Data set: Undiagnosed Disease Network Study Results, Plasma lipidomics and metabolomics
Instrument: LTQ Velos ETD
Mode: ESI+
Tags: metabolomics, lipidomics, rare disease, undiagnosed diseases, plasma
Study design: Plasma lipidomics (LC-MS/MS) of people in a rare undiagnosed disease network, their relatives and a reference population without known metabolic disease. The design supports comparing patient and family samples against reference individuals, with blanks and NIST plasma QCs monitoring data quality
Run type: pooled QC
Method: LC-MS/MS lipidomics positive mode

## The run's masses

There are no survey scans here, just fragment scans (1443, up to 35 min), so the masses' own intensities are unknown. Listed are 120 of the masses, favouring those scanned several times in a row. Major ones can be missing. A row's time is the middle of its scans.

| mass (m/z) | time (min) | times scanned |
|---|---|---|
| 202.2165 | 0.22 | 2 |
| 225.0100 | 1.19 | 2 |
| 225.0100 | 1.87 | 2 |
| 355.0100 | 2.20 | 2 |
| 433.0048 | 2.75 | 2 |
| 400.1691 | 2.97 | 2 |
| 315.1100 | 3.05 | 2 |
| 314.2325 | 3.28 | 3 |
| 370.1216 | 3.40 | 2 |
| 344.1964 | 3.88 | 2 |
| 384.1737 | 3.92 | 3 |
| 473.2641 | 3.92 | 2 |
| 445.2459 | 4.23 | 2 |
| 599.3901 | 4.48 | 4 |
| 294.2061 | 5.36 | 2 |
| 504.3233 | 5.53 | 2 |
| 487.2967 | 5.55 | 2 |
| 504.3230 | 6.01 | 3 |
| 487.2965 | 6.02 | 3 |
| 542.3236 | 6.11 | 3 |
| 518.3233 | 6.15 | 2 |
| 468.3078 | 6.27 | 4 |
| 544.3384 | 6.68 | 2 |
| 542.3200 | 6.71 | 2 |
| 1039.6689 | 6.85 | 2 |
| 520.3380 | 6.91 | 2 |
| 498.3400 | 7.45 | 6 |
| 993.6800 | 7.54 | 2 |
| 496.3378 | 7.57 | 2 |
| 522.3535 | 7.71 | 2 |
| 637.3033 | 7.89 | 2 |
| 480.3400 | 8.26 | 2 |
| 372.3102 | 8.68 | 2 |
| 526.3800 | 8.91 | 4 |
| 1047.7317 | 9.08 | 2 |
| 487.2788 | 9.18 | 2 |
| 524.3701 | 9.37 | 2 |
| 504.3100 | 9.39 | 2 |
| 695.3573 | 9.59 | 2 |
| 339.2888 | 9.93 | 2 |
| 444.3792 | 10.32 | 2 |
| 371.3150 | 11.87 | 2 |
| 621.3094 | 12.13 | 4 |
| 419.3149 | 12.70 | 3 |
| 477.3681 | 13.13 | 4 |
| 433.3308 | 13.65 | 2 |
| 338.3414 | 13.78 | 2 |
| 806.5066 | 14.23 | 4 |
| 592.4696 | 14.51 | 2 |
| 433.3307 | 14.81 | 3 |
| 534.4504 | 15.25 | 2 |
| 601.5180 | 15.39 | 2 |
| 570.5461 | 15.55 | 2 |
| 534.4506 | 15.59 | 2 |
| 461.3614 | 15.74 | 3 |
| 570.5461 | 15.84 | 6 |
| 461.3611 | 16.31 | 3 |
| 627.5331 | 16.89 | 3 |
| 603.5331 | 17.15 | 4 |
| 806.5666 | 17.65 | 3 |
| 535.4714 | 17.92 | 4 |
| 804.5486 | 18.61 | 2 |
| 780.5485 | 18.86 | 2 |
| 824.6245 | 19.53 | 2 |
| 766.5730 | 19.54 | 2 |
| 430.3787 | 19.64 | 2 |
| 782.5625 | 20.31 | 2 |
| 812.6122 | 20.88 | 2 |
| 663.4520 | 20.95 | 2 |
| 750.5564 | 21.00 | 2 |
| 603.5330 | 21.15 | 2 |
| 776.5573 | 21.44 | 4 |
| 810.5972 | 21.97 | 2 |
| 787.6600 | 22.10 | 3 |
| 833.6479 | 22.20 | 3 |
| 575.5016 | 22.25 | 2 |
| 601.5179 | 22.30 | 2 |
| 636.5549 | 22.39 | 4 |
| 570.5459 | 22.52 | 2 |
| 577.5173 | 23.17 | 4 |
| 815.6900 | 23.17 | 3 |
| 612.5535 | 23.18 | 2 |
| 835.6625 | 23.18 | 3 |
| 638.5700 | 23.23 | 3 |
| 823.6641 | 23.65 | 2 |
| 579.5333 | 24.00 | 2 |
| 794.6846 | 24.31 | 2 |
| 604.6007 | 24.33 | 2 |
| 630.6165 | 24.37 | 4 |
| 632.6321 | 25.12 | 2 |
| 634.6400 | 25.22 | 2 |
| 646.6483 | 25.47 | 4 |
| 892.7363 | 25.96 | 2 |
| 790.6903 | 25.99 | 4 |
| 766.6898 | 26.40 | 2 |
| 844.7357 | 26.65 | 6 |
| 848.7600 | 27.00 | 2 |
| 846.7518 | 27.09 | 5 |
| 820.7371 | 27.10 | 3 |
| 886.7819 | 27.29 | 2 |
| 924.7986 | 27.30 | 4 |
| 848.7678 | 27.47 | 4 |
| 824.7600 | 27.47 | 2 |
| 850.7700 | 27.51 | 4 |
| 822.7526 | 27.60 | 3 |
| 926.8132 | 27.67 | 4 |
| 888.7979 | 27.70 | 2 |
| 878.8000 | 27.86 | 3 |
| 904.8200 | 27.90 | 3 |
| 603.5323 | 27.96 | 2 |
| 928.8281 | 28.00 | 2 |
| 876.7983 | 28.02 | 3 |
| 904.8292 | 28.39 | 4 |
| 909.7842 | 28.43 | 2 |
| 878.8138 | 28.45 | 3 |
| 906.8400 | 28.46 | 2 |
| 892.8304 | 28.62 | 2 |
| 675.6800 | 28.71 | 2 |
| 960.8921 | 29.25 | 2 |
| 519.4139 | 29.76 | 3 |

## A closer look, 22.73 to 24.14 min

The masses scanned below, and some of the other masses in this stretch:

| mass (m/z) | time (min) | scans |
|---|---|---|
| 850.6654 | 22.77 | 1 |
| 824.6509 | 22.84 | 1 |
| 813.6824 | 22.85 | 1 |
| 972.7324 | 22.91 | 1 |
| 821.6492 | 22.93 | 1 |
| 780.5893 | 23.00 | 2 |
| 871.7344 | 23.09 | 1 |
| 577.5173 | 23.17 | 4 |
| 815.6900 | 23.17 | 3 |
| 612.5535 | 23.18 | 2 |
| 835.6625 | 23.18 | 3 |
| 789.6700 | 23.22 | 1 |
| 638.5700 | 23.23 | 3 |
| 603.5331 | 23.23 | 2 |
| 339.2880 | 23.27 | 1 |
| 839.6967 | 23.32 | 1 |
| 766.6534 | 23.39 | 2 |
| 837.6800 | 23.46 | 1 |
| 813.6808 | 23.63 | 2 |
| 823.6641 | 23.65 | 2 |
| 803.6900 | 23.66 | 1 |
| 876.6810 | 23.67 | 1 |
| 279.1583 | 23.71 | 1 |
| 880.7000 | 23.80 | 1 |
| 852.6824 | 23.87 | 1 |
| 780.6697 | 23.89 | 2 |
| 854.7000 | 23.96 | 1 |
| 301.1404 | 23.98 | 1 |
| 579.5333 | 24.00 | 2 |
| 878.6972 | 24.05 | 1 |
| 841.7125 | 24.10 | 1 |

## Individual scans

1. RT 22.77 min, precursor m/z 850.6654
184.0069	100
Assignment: Tentative composition C50H93NO7P+. A better scan would help confirm this. Confidence 0.71.

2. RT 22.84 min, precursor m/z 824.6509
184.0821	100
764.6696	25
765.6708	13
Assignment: Tentative composition C48H91NO7P+.

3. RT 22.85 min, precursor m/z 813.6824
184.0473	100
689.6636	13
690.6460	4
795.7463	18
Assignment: Composition C47H94N2O6P+; not identified further. A better scan would help confirm this.

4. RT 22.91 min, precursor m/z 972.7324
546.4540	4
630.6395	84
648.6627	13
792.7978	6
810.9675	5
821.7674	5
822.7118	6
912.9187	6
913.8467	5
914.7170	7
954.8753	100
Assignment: Tentative composition C54H102NO13+. A better scan would help confirm this.

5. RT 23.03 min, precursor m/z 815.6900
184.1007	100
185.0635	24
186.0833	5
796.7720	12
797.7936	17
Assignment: A weak lead: SM 42:2;O2, C47H93N2O6P, [M+H]+. What was isolated is the M+2 isotope of that ion. Confidence 0.58.

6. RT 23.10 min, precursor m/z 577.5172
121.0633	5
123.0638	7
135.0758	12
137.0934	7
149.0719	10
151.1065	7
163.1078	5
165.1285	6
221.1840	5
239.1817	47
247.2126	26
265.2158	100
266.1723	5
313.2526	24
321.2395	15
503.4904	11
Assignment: C37H69O4+; most likely C37H70O5 as [M+H-H2O]+. No structure assigned. Confidence 0.88. Likely class: Glycerolipids. A better scan would help confirm this.
Peak assignments:
313.2526 = C22H33O+
265.2158 = C17H29O2+

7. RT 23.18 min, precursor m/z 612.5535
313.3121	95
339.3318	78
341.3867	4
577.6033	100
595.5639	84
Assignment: Comes out with scan 6, and together they fit one molecule, C37H70O5, as [M+H-H2O]+ there and [M+NH4]+ here. That would make the ion C37H74NO5+.

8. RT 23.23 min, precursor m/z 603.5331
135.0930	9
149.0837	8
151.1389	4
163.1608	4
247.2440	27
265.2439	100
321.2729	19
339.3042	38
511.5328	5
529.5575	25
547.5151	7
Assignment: Tentative composition C39H71O4+. A better scan would help confirm this. Much of the strong signal is not assigned to this ion.

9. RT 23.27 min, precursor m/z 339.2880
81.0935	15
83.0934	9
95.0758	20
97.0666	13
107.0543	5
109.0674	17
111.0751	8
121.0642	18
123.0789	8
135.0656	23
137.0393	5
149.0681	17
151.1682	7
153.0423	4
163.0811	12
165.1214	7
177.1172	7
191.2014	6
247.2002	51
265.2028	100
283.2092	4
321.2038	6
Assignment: Composition C21H39O3+; not identified further. A better scan would help confirm this. Much of the strong signal is not assigned to this ion.

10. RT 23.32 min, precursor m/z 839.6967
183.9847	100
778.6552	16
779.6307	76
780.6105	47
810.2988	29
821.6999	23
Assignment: Composition C49H96N2O6P+; not identified further. A better scan would help confirm this.

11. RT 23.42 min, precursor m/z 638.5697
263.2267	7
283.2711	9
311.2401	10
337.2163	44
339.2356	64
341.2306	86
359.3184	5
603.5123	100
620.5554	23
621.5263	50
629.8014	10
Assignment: Tentative composition C39H76NO5+. A better scan would help confirm this. Much of the strong signal is not assigned to this ion.

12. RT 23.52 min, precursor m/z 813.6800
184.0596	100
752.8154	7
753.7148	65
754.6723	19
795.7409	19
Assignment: Tentative composition C47H94N2O6P+. A better scan would help confirm this.

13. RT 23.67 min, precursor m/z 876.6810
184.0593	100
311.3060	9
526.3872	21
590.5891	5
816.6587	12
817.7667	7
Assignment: Tentative composition C52H95NO7P+. A better scan would help confirm this.

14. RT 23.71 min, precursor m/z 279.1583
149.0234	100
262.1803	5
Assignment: C16H23O4+; most likely C16H22O4 as [M+H]+. No structure assigned. Confidence 0.77. Likely class: Benzene and substituted derivatives.
Chance of each structure for C16H22O4 [M+H]+:
0.27 Dibutyl phthalate, CCCCOC(=O)c1ccccc1C(=O)OCCCC
0.07 Diisobutyl phthalate, CC(C)COC(=O)c1ccccc1C(=O)OCC(C)C
0.07 Octyl hydrogen phthalate, CCCCCCCCOC(=O)c1ccccc1C(=O)O
0.59 not listed
Peak assignments:
149.0234 = C8H5O3+ loss of C8H18O

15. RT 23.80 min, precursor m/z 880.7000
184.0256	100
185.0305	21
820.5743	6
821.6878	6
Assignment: Tentative composition C52H97NO7P+. What was isolated is the M+2 isotope of that ion.

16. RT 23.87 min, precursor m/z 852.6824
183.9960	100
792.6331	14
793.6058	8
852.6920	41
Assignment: Tentative composition C50H95NO7P+. A better scan would help confirm this.

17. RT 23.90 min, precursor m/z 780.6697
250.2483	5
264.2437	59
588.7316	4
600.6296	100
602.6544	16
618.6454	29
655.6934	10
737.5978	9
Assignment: Composition C47H90NO7+; not identified further. A better scan would help confirm this.

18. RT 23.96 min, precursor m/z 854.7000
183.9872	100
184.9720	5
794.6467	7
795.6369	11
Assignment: Tentative composition C50H97NO7P+. A better scan would help confirm this.

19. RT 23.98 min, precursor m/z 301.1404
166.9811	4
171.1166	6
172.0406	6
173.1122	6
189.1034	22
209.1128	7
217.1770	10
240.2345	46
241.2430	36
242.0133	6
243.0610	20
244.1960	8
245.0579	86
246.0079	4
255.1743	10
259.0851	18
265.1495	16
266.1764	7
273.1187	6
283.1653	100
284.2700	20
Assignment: Composition C16H22NaO4+; not identified further. This ion alone may not settle the call.

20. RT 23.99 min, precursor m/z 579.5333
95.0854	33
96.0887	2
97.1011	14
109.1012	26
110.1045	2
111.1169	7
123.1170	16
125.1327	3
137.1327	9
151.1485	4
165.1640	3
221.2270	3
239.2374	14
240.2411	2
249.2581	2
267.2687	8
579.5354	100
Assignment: Tentative composition C37H71O4+.
Peak assignments:
579.5354 = C37H71O4+ precursor
267.2687 = C18H35O+
249.2581 = C18H33+
239.2374 = C16H31O+
221.2270 = C16H29+
165.1640 = C12H21+
151.1485 = C11H19+
137.1327 = C10H17+
125.1327 = C9H17+
123.1170 = C9H15+
111.1169 = C8H15+
109.1012 = C8H13+
97.1011 = C7H13+
95.0854 = C7H11+

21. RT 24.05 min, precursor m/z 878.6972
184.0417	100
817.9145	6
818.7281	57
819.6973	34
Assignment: Tentative composition C52H97NO7P+. A better scan would help confirm this.

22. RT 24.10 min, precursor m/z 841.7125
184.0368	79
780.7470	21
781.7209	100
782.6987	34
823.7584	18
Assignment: Tentative composition C49H98N2O6P+. A better scan would help confirm this.

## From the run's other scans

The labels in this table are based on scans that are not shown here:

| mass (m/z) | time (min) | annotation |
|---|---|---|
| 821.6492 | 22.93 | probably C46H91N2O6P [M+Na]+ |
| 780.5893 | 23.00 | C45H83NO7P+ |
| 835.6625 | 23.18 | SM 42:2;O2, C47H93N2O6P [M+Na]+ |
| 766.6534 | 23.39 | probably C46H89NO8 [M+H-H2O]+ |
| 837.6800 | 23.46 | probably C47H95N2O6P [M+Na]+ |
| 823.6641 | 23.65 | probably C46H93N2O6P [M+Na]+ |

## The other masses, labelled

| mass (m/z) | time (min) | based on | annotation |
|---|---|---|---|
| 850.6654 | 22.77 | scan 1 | tentatively C50H93NO7P+ |
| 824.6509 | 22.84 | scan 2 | tentatively C48H91NO7P+ |
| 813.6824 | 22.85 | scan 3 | probably C47H94N2O6P+ |
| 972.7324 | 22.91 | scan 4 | tentatively C54H102NO13+ |
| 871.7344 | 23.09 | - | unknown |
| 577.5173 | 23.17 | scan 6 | probably C37H70O5 [M+H-H2O]+ |
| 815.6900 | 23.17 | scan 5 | perhaps an isotope peak of C47H94N2O6P+ |
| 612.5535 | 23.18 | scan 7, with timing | probably [M+NH4]+ of the molecule that gives 577.5173 (C37H70O5) |
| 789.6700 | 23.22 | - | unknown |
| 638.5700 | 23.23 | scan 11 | tentatively C39H76NO5+ (the spectrum may be mixed) |
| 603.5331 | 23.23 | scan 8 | tentatively C39H71O4+ (the spectrum may be mixed) |
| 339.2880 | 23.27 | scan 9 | probably C21H39O3+ (the spectrum may be mixed) |
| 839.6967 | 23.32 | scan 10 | probably C49H96N2O6P+ |
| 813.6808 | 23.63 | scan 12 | tentatively C47H94N2O6P+ |
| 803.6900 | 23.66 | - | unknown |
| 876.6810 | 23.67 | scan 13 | tentatively C52H95NO7P+ |
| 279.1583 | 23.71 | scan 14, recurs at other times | probably C16H22O4 [M+H]+ (perhaps background, or a peak's tail) |
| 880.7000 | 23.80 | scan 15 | perhaps an isotope peak of C52H97NO7P+ |
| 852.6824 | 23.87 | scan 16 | tentatively C50H95NO7P+ |
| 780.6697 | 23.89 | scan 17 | probably C47H90NO7+ |
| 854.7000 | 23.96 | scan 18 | tentatively C50H97NO7P+ |
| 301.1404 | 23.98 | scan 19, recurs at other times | probably C16H22NaO4+ (perhaps background, or a peak's tail) |
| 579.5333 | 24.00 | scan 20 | tentatively C37H71O4+ |
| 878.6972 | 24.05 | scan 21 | tentatively C52H97NO7P+ |
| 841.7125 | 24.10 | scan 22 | tentatively C49H98N2O6P+ |

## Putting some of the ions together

- At 23.17 min, 2 masses probably come from one molecule, C37H70O5: 577.5173 [M+H-H2O]+ and 612.5535 [M+NH4]+.